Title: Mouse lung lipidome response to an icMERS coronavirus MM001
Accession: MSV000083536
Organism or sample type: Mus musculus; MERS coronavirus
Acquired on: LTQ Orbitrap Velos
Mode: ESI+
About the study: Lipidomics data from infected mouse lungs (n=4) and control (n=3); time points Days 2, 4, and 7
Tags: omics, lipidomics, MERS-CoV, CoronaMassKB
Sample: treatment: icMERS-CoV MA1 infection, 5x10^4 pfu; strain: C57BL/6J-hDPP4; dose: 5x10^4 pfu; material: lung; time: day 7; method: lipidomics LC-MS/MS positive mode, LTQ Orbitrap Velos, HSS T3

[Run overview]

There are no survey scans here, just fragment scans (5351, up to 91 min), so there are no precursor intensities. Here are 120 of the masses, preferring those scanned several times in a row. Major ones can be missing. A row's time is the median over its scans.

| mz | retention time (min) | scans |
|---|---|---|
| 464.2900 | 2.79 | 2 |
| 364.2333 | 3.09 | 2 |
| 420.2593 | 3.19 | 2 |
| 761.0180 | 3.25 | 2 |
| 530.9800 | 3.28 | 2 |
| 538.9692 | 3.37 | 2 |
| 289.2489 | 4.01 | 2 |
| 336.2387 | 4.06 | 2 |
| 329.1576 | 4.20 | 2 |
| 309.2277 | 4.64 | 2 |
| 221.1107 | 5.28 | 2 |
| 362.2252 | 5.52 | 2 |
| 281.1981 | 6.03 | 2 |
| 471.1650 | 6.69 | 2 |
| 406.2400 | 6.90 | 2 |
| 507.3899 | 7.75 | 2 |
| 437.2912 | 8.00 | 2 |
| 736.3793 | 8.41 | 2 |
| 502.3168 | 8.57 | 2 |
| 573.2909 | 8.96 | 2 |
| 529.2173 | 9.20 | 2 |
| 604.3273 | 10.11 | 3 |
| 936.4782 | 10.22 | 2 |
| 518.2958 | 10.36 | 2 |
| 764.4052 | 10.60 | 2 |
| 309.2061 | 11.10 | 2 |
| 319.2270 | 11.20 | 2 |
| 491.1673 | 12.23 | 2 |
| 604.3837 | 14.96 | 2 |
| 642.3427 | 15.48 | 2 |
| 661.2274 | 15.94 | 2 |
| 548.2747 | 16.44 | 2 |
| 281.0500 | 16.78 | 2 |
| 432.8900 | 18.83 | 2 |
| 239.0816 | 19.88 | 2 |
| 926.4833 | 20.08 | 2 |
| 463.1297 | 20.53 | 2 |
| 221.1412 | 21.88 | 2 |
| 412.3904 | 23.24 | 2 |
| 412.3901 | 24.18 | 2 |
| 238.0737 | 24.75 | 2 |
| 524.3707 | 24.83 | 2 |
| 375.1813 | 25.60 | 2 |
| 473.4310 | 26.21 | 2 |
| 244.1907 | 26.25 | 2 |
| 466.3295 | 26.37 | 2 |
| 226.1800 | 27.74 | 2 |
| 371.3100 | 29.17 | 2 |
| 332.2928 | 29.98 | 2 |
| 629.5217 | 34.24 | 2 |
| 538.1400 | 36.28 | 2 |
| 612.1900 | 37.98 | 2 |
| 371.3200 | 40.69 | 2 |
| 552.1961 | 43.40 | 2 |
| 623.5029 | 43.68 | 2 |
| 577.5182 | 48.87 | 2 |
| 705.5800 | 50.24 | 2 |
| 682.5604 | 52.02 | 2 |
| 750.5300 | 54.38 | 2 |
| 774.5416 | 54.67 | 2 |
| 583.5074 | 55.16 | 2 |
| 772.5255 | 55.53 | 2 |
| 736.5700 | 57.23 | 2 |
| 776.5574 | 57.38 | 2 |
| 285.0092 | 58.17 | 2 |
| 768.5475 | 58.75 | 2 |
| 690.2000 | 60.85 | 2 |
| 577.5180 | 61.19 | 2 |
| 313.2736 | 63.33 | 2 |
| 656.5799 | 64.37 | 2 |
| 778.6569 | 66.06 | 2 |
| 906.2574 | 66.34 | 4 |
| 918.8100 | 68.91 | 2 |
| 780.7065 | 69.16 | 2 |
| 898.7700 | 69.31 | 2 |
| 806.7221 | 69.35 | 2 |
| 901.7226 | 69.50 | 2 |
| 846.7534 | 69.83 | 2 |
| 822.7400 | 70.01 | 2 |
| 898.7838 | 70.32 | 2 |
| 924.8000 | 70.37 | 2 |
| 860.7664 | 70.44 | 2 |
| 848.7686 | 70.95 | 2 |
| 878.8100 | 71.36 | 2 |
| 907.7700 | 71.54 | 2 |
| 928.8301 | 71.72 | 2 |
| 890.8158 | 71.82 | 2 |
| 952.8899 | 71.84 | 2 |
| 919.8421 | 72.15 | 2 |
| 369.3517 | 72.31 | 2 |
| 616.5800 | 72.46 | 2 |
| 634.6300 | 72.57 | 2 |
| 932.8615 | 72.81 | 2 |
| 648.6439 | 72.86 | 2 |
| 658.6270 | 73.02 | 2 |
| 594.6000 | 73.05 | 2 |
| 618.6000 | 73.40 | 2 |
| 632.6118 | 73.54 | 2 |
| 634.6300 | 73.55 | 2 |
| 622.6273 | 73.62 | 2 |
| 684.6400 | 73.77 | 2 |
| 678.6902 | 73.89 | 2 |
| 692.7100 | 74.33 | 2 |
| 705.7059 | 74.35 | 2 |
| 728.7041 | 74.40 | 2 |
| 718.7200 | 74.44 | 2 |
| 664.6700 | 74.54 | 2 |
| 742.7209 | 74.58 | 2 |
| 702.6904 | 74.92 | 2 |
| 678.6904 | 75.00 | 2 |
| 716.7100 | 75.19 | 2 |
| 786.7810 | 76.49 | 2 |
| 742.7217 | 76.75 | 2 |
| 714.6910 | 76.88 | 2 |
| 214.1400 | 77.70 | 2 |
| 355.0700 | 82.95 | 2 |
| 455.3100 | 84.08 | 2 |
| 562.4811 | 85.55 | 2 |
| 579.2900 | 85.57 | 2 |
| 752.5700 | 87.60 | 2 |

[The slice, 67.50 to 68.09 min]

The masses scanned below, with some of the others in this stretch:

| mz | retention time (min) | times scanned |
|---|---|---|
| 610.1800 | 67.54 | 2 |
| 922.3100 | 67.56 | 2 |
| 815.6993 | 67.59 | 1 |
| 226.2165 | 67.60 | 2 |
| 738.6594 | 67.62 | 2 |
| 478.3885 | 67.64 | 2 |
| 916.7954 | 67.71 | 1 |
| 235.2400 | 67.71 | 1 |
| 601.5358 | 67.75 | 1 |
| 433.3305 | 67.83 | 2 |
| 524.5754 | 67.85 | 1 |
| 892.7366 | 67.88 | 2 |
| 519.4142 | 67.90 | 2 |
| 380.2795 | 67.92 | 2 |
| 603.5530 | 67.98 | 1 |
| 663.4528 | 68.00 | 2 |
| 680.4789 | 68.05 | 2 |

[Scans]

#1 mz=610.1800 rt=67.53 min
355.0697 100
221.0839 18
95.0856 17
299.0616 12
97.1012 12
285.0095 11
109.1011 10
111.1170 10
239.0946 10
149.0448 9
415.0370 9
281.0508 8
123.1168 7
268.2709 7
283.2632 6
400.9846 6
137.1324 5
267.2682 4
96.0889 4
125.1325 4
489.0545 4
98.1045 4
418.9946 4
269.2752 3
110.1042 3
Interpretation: By mass alone: 123.1168 C9H15+, 111.1170 C8H15+, 109.1011 C8H13+, 97.1012 C7H13+, 95.0856 C7H11+. No confident formula. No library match.

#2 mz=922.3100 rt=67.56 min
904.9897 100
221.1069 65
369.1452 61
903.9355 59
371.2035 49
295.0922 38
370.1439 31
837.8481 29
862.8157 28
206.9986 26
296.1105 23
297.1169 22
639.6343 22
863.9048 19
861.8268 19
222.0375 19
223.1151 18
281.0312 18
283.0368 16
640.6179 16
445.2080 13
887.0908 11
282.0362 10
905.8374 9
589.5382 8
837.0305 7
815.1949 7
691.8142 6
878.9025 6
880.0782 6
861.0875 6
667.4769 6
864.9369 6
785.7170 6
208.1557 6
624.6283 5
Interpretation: Likely siloxane background ion. This scan alone may not settle the call.

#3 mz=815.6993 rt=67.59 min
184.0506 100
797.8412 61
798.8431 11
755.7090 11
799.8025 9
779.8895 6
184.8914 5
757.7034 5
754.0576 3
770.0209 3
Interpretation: Best ion formula, uncertain: C47H96N2O6P+.

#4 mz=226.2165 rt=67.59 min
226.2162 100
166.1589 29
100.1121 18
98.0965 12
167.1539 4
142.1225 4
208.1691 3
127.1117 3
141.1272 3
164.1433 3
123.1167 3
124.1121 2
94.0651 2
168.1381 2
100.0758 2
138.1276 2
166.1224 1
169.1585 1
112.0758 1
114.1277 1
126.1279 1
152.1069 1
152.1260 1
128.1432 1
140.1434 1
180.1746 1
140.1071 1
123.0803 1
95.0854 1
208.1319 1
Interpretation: Likely formula C14H27NO ([M+H]+, ion C14H28NO+).
Fragment ions: 94.0651 C6H8N+ | 98.0965 C6H12N+ | 100.0758 C5H10NO+ | 100.1121 C6H14N+ | 112.0758 C6H10NO+ | 114.1277 C7H16N+ | 123.1167 C9H15+ | 124.1121 C8H14N+ | 126.1279 C8H16N+ | 127.1117 C8H15O+ | 138.1276 C9H16N+ | 141.1272 C9H17O+ | 142.1225 C8H16NO+ | 164.1433 C11H18N+ | 166.1589 C11H20N+ | 168.1381 C10H18NO+ | 169.1585 C11H21O+ | 226.2162 precursor

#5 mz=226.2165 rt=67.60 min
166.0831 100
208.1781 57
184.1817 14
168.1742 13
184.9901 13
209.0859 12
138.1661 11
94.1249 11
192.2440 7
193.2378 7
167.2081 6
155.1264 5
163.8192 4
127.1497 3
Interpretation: Ion formula C14H28NO+; adduct and structure open. This scan alone may not settle the call. Much of the strong signal is not assigned to this ion.

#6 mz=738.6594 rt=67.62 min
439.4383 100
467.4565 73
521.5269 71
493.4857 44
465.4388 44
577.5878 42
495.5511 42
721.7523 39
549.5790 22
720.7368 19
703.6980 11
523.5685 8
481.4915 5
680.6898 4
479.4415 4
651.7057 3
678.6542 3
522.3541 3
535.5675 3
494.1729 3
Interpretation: Best ion formula, uncertain: C45H88NO6+.
Fragment ions: 495.5511 C34H71O+ | 521.5269 C35H69O2+

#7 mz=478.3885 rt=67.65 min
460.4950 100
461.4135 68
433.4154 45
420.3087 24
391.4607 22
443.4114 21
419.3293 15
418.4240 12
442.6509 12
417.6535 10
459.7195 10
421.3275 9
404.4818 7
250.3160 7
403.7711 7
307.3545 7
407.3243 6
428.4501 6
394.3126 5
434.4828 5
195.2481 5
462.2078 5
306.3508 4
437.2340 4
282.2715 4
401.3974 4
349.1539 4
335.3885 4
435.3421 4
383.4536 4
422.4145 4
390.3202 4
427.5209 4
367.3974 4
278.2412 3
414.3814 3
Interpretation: Best ion formula, uncertain: C29H52NO4+.

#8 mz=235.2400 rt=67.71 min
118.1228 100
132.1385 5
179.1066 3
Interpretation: The ion at 118.1228 would be the monomer if this is a proton-bound dimer. By mass alone: 132.1385 C7H18NO+, 118.1228 C6H16NO+. No confident formula. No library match.

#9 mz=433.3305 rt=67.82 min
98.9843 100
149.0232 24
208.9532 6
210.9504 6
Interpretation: Best ion formula, uncertain: C27H45O4+. This scan alone may not settle the call. Much of the strong signal is not assigned to this ion.

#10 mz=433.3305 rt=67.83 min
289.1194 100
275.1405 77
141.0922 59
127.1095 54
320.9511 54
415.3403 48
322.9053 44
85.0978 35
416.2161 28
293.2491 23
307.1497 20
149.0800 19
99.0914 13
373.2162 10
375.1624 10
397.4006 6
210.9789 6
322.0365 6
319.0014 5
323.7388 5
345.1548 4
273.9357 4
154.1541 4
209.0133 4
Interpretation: Best ion formula, uncertain: C27H45O4+. Much of the strong signal is not assigned to this ion.

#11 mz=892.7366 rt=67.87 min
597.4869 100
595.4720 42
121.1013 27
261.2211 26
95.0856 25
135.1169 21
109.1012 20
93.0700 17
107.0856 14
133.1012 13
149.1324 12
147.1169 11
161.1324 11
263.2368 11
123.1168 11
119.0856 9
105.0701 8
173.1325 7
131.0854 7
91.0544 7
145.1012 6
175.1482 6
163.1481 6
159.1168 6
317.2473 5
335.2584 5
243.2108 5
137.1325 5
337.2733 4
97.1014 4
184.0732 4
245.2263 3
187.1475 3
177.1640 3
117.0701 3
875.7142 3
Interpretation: Level 3: TG 54:8 | C57H94O6 | [M+NH4]+.
Fragment ions: 91.0544 C7H7+ | 93.0700 C7H9+ | 95.0856 C7H11+ | 105.0701 C8H9+ | 107.0856 C8H11+ | 109.1012 C8H13+ | 119.0856 C9H11+ | 121.1013 C9H13+ | 123.1168 C9H15+ | 131.0854 C10H11+ | 133.1012 C10H13+ | 135.1169 C10H15+ | 137.1325 C10H17+ | 145.1012 C11H13+ | 147.1169 C11H15+ | 149.1324 C11H17+ | 159.1168 C12H15+ | 161.1324 C12H17+ | 163.1481 C12H19+ | 173.1325 C13H17+ | 175.1482 C13H19+ | 243.2108 C18H27+ | 261.2211 C18H29O+ | 263.2368 C18H31O+ | 317.2473 C21H33O2+ | 335.2584 C21H35O3+ | 337.2733 C21H37O3+ | 595.4720 C39H63O4+ | 597.4869 C39H65O4+

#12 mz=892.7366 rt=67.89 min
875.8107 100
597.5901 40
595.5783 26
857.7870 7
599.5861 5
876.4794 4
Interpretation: Best ion formula, uncertain: C57H98NO6+. Much of the strong signal is not assigned to this ion.

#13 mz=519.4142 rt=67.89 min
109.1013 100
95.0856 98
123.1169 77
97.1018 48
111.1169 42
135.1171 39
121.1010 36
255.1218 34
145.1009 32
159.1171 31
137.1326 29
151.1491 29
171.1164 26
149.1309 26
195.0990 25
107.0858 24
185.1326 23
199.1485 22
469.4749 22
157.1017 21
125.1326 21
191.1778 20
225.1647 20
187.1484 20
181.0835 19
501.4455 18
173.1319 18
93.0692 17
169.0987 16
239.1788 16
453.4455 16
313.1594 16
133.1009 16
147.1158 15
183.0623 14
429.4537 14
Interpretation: By mass alone: 173.1319 C13H17+, 171.1164 C13H15+, 159.1171 C12H15+, 157.1017 C12H13+, 151.1491 C11H19+, 145.1009 C11H13+, 137.1326 C10H17+, 135.1171 C10H15+, 133.1009 C10H13+, 125.1326 C9H17+, 123.1169 C9H15+, 121.1010 C9H13+, 111.1169 C8H15+, 109.1013 C8H13+, 107.0858 C8H11+, 97.1018 C7H13+, 95.0856 C7H11+, 93.0692 C7H9+. No confident formula. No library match.

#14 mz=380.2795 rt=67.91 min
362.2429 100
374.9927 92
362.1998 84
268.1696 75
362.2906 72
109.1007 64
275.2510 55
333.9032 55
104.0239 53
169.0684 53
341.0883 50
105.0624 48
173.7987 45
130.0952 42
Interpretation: Best ion formula, uncertain: C22H38NO4+.

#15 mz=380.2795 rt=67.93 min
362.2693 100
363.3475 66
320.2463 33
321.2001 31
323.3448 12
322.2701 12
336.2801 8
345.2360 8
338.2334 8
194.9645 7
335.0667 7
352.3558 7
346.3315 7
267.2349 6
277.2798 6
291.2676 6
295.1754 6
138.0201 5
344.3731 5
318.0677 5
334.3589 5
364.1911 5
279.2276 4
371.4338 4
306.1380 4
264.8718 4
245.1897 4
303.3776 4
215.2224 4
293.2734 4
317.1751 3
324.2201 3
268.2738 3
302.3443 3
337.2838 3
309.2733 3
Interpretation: Ion formula C22H38NO4+; adduct and structure open.

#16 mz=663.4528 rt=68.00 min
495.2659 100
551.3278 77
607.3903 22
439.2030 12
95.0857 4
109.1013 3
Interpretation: Likely Tris(2,4-di-tert-butylphenyl)phosphate, CC(C)(C)c1ccc(OP(=O)(Oc2ccc(C(C)(C)C)cc2C(C)(C)C)Oc2ccc(C(C)(C)C)cc2C(C)(C)C)c(C(C)(C)C)c1 (C42H63O4P, [M+H]+).
Fragment ions: 95.0857 C7H11+ | 439.2030 C26H32O4P+ | 495.2659 C30H40O4P+ | 551.3278 C34H48O4P+ | 607.3903 C38H56O4P+
Candidates for C42H63O4P [M+H]+, with the chance of each: Tris(2,4-di-tert-butylphenyl)phosphate, CC(C)(C)c1ccc(OP(=O)(Oc2ccc(C(C)(C)C)cc2C(C)(C)C)Oc2ccc(C(C)(C)C)cc2C(C)(C)C)c(C(C)(C)C)c1: 80% | tris(3,5-ditert-butylphenyl) phosphate, CC(C)(C)c1cc(OP(=O)(Oc2cc(C(C)(C)C)cc(C(C)(C)C)c2)Oc2cc(C(C)(C)C)cc(C(C)(C)C)c2)cc(C(C)(C)C)c1: 4% | other: 16%

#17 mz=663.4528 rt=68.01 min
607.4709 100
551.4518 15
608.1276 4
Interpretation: Ion formula C42H64O4P+; adduct and structure open. This scan alone may not settle the call.

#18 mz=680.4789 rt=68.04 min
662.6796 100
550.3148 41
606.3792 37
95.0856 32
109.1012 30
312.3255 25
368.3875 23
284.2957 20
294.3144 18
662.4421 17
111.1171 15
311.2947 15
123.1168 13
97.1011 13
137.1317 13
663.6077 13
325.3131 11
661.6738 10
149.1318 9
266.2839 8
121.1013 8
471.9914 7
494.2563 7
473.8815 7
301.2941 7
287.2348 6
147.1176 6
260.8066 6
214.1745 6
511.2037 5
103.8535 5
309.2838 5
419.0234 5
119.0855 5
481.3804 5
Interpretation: Best ion formula, uncertain: C42H67NO4P+. This ion alone may not settle the call.

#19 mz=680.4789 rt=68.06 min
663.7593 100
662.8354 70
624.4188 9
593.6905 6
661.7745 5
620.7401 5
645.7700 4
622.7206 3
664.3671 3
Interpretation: Best ion formula, uncertain: C42H67NO4P+. This ion alone may not settle the call.

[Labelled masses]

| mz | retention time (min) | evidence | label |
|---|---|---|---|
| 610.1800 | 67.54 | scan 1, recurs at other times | unlabelled (perhaps background, or a peak's tail) |
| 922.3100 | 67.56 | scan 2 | probably a siloxane background ion |
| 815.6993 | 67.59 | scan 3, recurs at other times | tentatively C47H96N2O6P+ (perhaps background, or a peak's tail) |
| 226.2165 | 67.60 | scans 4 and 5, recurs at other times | probably C14H27NO [M+H]+ (perhaps background, or a peak's tail) |
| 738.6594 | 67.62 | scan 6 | tentatively C45H88NO6+ |
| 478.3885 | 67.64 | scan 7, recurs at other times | tentatively C29H52NO4+ (perhaps background, or a peak's tail) |
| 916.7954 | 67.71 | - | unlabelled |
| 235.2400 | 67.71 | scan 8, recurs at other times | unlabelled (perhaps background, or a peak's tail) |
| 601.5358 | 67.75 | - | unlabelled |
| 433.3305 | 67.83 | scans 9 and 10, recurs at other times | tentatively C27H45O4+ (the spectrum may be mixed) (perhaps background, or a peak's tail) |
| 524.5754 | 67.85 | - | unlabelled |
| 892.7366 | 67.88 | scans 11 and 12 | TG 54:8, C57H94O6 [M+NH4]+ |
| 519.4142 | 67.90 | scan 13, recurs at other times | unlabelled (perhaps background, or a peak's tail) |
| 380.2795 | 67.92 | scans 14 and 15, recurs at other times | tentatively C22H38NO4+ (perhaps background, or a peak's tail) |
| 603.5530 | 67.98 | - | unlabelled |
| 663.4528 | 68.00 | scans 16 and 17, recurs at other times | likely Tris(2,4-di-tert-butylphenyl)phosphate, C42H63O4P [M+H]+, usually a lab contaminant (perhaps background, or a peak's tail) |
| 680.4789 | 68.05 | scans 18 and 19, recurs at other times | tentatively C42H67NO4P+ (perhaps background, or a peak's tail) |